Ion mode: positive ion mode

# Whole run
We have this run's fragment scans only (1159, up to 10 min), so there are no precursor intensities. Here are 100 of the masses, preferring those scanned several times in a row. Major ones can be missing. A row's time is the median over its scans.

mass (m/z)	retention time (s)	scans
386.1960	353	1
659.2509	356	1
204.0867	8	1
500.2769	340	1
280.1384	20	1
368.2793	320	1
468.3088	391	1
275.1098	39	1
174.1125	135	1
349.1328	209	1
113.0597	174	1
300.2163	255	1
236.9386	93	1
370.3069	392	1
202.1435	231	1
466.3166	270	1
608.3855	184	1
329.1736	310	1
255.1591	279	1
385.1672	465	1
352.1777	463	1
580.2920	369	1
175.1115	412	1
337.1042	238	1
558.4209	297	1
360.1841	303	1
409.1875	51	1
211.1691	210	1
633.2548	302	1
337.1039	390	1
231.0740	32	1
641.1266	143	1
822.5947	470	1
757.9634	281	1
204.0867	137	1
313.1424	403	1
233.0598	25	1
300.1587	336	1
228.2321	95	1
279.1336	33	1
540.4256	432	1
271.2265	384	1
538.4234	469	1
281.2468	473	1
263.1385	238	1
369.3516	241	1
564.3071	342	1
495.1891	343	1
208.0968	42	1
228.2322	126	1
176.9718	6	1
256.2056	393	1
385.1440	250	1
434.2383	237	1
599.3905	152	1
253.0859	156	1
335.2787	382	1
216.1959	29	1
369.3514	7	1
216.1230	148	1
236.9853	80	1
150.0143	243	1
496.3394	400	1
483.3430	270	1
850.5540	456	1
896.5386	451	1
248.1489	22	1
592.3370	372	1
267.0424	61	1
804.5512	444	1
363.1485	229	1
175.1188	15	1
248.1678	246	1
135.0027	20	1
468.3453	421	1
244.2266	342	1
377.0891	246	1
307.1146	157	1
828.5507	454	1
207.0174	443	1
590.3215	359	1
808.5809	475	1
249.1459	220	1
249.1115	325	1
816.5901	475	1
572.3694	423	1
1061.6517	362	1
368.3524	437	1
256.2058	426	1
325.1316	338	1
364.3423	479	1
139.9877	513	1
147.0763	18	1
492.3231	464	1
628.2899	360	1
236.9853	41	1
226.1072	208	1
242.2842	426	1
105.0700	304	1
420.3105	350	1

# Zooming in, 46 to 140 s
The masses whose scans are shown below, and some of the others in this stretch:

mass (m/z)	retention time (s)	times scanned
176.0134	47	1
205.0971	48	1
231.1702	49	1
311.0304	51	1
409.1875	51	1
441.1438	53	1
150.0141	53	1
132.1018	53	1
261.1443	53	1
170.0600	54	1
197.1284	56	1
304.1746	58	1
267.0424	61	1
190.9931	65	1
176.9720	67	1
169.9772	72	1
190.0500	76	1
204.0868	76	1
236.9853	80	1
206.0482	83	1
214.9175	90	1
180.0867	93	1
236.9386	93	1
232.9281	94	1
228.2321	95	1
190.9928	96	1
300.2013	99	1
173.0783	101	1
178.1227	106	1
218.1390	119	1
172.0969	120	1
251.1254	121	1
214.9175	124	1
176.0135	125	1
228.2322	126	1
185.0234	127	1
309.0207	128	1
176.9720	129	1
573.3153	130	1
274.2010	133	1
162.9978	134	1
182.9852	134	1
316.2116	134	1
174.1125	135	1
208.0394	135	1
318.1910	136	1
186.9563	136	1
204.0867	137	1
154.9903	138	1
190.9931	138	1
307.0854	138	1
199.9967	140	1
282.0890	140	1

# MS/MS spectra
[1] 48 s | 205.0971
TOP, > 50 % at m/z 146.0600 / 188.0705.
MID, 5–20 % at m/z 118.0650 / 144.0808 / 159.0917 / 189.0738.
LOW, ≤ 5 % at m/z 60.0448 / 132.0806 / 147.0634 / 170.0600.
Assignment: Neutral formula C11H12N2O2 ([M+H]+); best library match Tryptophan, SMILES NC(Cc1c[nH]c2ccccc12)C(=O)O. The spectrum does not separate it from O=C(O)CNCc1c[nH]c2ccccc12. Class: Organoheterocyclic compounds / Indoles and derivatives.
Fragment ions: 188.0705 = C11H10NO2+ | 170.0600 = C11H8NO+ | 159.0917 = C10H11N2+ | 146.0600 = C9H8NO+ | 144.0808 = C10H10N+ | 132.0806 = C9H10N+ | 118.0650 = C8H8N+

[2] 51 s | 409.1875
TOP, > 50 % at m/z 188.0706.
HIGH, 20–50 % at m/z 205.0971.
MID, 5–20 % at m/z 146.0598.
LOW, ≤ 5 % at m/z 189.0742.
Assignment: Elutes with scan 1, and the two masses fit one molecule, C11H12N2O2, as [M+H]+ there and [2M+H]+ here. That would make the ion C22H25N4O4+.
Fragment ions: 205.0971 = C11H13N2O2+ | 188.0706 = C11H10NO2+ | 146.0598 = C9H8NO+

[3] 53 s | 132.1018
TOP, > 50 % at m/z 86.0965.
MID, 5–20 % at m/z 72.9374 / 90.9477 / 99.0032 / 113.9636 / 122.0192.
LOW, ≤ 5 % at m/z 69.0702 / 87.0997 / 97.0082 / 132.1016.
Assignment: Likely formula C6H13NO2 ([M+H]+, ion C6H14NO2+). (p = 0.98). Likely class: Carboxylic acids and derivatives.
Fragment ions: 132.1016 = precursor | 86.0965 = C5H12N+ | 69.0702 = C5H9+
Ranked candidates for C6H13NO2 [M+H]+: Leucine, CC(C)CC(N)C(=O)O, p=0.29 | Isoleucine, CCC(C)C(N)C(=O)O, p=0.12 | Norleucine, CCCCC(N)C(=O)O, p=0.05 | something else, p=0.54

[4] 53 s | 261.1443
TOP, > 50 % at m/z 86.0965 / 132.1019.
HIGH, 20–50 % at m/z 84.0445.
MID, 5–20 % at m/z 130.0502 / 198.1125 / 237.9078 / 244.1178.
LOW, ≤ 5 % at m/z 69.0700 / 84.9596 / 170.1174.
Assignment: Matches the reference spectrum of gamma-Glutamylleucine. Formula C11H20N2O5, ion [M+H]+, structure CC(C)CC(N=C(O)CCC(N)C(=O)O)C(=O)O. Regioisomers cannot be ruled out by MS2. Belongs to Organic acids and derivatives / Carboxylic acids and derivatives.
Fragment ions: 244.1178 = C11H18NO5+ | 198.1125 = C10H16NO3+ | 170.1174 = C9H16NO2+ | 132.1019 = C6H14NO2+ | 130.0502 = C5H8NO3+ | 86.0965 = C5H12N+ | 84.0445 = C4H6NO+

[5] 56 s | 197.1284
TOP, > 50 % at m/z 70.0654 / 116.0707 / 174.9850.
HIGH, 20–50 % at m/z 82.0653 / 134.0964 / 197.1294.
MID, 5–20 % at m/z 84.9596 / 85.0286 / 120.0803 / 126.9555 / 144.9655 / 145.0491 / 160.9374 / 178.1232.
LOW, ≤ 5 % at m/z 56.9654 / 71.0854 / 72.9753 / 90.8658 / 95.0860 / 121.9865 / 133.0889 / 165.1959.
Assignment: Ion formula C10H17N2O2+; adduct and structure open. (p = 0.92).
Fragment ions: 197.1294 = precursor | 134.0964 = C9H12N+ | 120.0803 = C8H10N+ | 116.0707 = C5H10NO2+ | 95.0860 = C7H11+ | 85.0286 = C4H5O2+ | 82.0653 = C5H8N+ | 70.0654 = C4H8N+

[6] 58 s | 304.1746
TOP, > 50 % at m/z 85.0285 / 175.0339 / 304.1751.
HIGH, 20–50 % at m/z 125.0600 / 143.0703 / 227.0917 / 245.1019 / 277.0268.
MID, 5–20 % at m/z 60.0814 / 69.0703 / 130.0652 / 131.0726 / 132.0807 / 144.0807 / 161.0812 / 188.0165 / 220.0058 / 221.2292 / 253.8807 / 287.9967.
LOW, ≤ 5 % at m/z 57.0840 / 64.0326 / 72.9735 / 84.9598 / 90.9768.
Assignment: CAR 7:1;O2, C14H25NO6, [M+H]+; acylcarnitine by its class-specific fragments.
Fragment ions: 304.1751 = precursor | 245.1019 = C11H17O6+ | 227.0917 = C11H15O5+ | 161.0812 = C7H13O4+ | 144.0807 = C10H10N+ | 143.0703 = C7H11O3+ | 132.0807 = C9H10N+ | 131.0726 = C9H9N+• | 130.0652 = C9H8N+ | 125.0600 = C7H9O2+ | 85.0285 = C4H5O2+ | 69.0703 = C5H9+ | 60.0814 = C3H10N+

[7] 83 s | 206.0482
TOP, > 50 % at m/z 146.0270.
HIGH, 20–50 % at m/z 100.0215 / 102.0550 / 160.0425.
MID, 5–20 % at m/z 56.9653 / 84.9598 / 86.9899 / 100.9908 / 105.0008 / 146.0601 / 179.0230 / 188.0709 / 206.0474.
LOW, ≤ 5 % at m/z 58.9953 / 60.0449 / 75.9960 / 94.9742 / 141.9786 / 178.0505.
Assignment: Likely formula C7H11NO4S ([M+H]+, ion C7H12NO4S+). (p = 0.96). Likely class: Carboxylic acids and derivatives.
Fragment ions: 206.0474 = precursor | 160.0425 = C6H10NO2S+ | 146.0270 = C5H8NO2S+ | 105.0008 = C3H5O2S+ | 102.0550 = C4H8NO2+ | 100.0215 = C4H6NS+ | 86.9899 = C3H3OS+ | 60.0449 = C2H6NO+
Ranked candidates for C7H11NO4S [M+H]+: CC1(CC(=O)O)NC(C(=O)O)CS1 (in silico), p=0.08 | COC(=O)C1(C)NC(C(=O)O)CS1 (in silico), p=0.04 | something else, p=0.88

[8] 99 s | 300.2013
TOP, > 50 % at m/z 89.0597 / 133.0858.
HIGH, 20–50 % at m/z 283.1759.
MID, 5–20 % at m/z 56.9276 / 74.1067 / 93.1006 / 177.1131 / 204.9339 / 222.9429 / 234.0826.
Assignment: C12H26O7, seen as [M+NH4]+; assigned to Hexaethylene glycol, OCCOCCOCCOCCOCCOCCO. (p = 0.92). Likely class: Organooxygen compounds.
Fragment ions: 283.1759 = C12H27O7+ | 133.0858 = C6H13O3+ | 89.0597 = C4H9O2+
Ranked candidates for C12H26O7 [M+NH4]+: Hexaethylene glycol, OCCOCCOCCOCCOCCOCCO, p=0.92 | something else, p=0.08

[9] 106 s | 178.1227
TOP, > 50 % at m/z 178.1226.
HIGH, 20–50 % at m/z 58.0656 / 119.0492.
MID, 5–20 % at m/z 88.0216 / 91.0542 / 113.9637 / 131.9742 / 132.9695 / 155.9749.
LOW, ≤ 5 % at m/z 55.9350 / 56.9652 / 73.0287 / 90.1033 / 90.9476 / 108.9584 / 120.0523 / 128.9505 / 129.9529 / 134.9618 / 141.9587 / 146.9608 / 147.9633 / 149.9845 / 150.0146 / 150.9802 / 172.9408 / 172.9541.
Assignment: Ion formula C11H16NO+; adduct and structure open. (p = 1.00).
Fragment ions: 178.1226 = precursor | 119.0492 = C8H7O+ | 91.0542 = C7H7+ | 58.0656 = C3H8N+
Ranked candidates for C11H16NO [M]+: trimethyl(phenacyl)azanium, C[N+](C)(C)CC(=O)c1ccccc1, p=0.26 | (2-formylphenyl)methyl-trimethylazanium, C[N+](C)(C)Cc1ccccc1C=O, p=0.26 | (3-formylphenyl)methyl-trimethylazanium, C[N+](C)(C)Cc1cccc(C=O)c1, p=0.10 | (4-formylphenyl)methyl-trimethylazanium, C[N+](C)(C)Cc1ccc(C=O)cc1, p=0.06 | something else, p=0.32

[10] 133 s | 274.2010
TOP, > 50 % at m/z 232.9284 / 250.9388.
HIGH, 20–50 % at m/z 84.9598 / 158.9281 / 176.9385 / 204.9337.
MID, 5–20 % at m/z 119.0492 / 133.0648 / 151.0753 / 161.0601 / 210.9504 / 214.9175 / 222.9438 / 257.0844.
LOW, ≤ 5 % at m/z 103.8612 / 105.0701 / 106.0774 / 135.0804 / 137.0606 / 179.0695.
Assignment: Best ion formula, uncertain: C14H28NO4+. This ion alone may not settle the call. Much of the strong signal is not assigned to this ion.

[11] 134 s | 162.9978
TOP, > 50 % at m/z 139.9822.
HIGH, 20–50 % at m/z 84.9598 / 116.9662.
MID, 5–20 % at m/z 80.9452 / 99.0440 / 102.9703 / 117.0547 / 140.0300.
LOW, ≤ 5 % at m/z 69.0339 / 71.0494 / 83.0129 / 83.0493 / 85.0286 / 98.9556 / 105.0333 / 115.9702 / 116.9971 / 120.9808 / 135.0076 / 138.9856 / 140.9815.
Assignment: Likely inorganic or metal-containing ion. A better scan would help confirm this. (p = 0.78)

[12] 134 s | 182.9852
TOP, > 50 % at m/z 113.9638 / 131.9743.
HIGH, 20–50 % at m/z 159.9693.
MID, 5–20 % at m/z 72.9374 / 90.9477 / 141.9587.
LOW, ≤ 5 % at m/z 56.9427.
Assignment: Likely inorganic or metal-containing ion. (p = 0.80)

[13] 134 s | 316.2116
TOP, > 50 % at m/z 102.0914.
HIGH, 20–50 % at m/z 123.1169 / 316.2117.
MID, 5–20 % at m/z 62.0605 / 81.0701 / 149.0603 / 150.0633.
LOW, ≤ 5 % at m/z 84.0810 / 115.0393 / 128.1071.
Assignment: Likely formula C16H29NO5 ([M+H]+, ion C16H30NO5+). (p = 0.89). Likely class: Fatty Acyls.
Fragment ions: 316.2117 = precursor | 149.0603 = C9H9O2+ | 123.1169 = C9H15+ | 102.0914 = C5H12NO+ | 81.0701 = C6H9+ | 62.0605 = C2H8NO+
Ranked candidates for C16H29NO5 [M+H]+: COC(=O)CCC(=O)OCCN1C(C)(C)CC(O)CC1(C)C, p=0.11 | CC1(C)CC(OC(=O)CCCC(=O)O)CC(C)(C)N1CCO (in silico), p=0.03 | COC(=O)CCC(=O)OC1CC(C)(C)N(CCO)C(C)(C)C1 (in silico), p=0.03 | something else, p=0.83

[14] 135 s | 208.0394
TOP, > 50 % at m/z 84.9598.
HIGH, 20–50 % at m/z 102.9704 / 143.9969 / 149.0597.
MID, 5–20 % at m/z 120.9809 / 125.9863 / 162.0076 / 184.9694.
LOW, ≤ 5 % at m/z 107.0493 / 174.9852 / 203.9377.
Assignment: Probably not a sample metabolite as such: calcium adduct ion, CaC7H10N3O2+. A better scan would help confirm this. (p = 0.79)

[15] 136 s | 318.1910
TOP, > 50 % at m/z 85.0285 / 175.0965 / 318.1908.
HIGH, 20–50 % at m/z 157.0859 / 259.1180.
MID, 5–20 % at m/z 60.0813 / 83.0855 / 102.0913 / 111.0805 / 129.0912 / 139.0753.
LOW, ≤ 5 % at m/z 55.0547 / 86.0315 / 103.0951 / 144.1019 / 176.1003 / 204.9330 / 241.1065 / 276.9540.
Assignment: A weak lead: CAR 8:1;O2, C15H27NO6, [M+H]+. (p = 0.68).
Fragment ions: 318.1908 = precursor | 259.1180 = C12H19O6+ | 241.1065 = C12H17O5+ | 175.0965 = C8H15O4+ | 157.0859 = C8H13O3+ | 144.1019 = C7H14NO2+ | 139.0753 = C8H11O2+ | 129.0912 = C7H13O2+ | 111.0805 = C7H11O+ | 102.0913 = C5H12NO+ | 85.0285 = C4H5O2+ | 83.0855 = C6H11+ | 60.0813 = C3H10N+

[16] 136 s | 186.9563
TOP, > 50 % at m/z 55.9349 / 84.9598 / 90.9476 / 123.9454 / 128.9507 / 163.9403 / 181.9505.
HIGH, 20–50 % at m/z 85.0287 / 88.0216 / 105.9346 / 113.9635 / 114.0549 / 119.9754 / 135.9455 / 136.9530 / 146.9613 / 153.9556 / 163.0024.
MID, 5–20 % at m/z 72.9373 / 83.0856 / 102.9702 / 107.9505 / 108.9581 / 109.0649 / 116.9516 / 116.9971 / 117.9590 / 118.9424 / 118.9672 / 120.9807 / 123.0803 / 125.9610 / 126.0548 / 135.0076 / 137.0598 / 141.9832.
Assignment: Likely inorganic or metal-containing ion. (p = 0.80)

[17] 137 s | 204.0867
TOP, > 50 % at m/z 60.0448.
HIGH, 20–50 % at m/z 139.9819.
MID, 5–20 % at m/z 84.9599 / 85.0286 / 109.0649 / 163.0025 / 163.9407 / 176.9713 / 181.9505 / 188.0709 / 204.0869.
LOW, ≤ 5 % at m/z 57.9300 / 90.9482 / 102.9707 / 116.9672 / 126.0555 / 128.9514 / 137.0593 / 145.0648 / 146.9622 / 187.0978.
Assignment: Best ion formula, uncertain: C8H14NO5+. The call may need more than this one scan. (p = 0.82).
Fragment ions: 204.0869 = precursor | 126.0555 = C6H8NO2+ | 109.0649 = C7H9O+ | 85.0286 = C4H5O2+ | 60.0448 = C2H6NO+
Ranked candidates: N-Acetyl-glucopyranosylamine, CC(=O)NC1OC(CO)C(O)C(O)C1O as [M+H-H2O]+, p=0.07 | CC(=O)NC1=CC(O)C(O)C(CO)O1 as [M+H]+, p=0.04 | something else, p=0.89

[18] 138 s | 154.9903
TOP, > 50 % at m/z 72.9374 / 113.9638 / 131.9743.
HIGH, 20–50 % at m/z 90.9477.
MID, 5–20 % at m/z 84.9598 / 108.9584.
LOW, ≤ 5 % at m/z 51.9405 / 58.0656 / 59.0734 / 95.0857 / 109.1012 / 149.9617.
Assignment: Likely inorganic or metal-containing ion. (p = 0.80)

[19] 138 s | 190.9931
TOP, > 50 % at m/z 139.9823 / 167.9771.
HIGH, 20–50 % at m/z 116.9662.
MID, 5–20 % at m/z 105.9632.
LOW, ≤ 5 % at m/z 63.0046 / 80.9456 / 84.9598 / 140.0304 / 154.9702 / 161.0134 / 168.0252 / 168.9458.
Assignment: Likely inorganic or metal-containing ion. (p = 0.80)

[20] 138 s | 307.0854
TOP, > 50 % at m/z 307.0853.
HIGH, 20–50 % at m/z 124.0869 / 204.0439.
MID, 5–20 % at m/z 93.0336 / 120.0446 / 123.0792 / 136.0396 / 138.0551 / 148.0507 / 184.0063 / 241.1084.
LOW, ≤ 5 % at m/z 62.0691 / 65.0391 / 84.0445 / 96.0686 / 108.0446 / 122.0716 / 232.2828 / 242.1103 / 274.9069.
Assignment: [M+H]+ of C13H14N4O3S, probably Cc1cc(C)nc(NS(=O)(=O)c2ccc(NC=O)cc2)n1. (p = 0.73). Likely class: Benzene and substituted derivatives.
Fragment ions: 307.0853 = precursor | 241.1084 = C13H13N4O+ | 204.0439 = C6H10N3O3S+ | 184.0063 = C7H6NO3S+ | 148.0507 = C7H6N3O+ | 138.0551 = C7H8NO2+ | 136.0396 = C7H6NO2+ | 124.0869 = C6H10N3+ | 123.0792 = C6H9N3+• | 122.0716 = C6H8N3+ | 120.0446 = C7H6NO+ | 108.0446 = C6H6NO+ | 93.0336 = C6H5O+
Ranked candidates for C13H14N4O3S [M+H]+: Cc1cc(C)nc(NS(=O)(=O)c2ccc(NC=O)cc2)n1, p=0.73 | something else, p=0.27

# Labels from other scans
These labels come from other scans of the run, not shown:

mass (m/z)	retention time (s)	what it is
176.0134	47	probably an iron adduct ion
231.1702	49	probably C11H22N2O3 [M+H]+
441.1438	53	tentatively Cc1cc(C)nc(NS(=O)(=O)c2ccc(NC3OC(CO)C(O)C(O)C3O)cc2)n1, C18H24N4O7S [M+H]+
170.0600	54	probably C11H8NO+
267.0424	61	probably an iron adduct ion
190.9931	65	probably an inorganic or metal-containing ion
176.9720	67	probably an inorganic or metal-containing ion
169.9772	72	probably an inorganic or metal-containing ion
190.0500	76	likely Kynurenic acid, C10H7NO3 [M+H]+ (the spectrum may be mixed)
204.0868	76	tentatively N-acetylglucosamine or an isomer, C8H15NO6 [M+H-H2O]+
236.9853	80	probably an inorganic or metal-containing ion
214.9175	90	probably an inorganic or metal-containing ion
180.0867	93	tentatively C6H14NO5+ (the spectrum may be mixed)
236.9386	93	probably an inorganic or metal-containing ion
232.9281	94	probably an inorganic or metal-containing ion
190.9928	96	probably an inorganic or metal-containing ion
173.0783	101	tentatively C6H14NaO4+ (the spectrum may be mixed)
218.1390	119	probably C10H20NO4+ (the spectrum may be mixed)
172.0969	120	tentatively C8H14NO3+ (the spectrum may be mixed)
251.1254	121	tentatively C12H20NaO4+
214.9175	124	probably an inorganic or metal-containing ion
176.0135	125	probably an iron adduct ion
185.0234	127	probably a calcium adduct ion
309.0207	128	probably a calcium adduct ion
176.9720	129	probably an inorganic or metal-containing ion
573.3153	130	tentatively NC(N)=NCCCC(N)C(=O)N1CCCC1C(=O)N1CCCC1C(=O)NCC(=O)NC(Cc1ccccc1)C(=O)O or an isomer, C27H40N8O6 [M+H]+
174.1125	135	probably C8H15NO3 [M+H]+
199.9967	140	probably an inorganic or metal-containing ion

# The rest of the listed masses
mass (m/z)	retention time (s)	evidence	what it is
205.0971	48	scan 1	putatively Tryptophan or an isomer, C11H12N2O2 [M+H]+
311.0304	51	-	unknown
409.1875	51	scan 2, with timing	probably [2M+H]+ of the molecule that gives 205.0971 (putatively Tryptophan or an isomer)
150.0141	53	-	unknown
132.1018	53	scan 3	probably C6H13NO2 [M+H]+
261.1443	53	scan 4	putatively gamma-Glutamylleucine or an isomer, C11H20N2O5 [M+H]+
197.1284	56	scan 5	C10H17N2O2+
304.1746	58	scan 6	CAR 7:1;O2, C14H25NO6 [M+H]+
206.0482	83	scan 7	probably C7H11NO4S [M+H]+
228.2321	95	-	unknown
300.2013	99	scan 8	Hexaethylene glycol, C12H26O7 [M+NH4]+, usually a lab contaminant
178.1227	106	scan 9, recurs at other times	C11H16NO+ (perhaps background, or a peak's tail)
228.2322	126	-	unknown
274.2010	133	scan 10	tentatively C14H28NO4+ (the spectrum may be mixed)
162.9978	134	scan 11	probably an inorganic or metal-containing ion
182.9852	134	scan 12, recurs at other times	probably an inorganic or metal-containing ion (perhaps background, or a peak's tail)
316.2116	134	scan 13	probably C16H29NO5 [M+H]+
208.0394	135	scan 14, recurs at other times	probably a calcium adduct ion (perhaps background, or a peak's tail)
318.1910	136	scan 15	tentatively CAR 8:1;O2, C15H27NO6 [M+H]+
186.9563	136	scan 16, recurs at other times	probably an inorganic or metal-containing ion (perhaps background, or a peak's tail)
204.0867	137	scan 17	tentatively C8H14NO5+
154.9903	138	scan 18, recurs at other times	probably an inorganic or metal-containing ion (perhaps background, or a peak's tail)
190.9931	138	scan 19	probably an inorganic or metal-containing ion
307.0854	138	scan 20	likely Cc1cc(C)nc(NS(=O)(=O)c2ccc(NC=O)cc2)n1, C13H14N4O3S [M+H]+
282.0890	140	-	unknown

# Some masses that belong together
- At 48 s, 2 masses probably come from one molecule, putatively Tryptophan or an isomer (C11H12N2O2): 205.0971 [M+H]+ and 409.1875 [2M+H]+.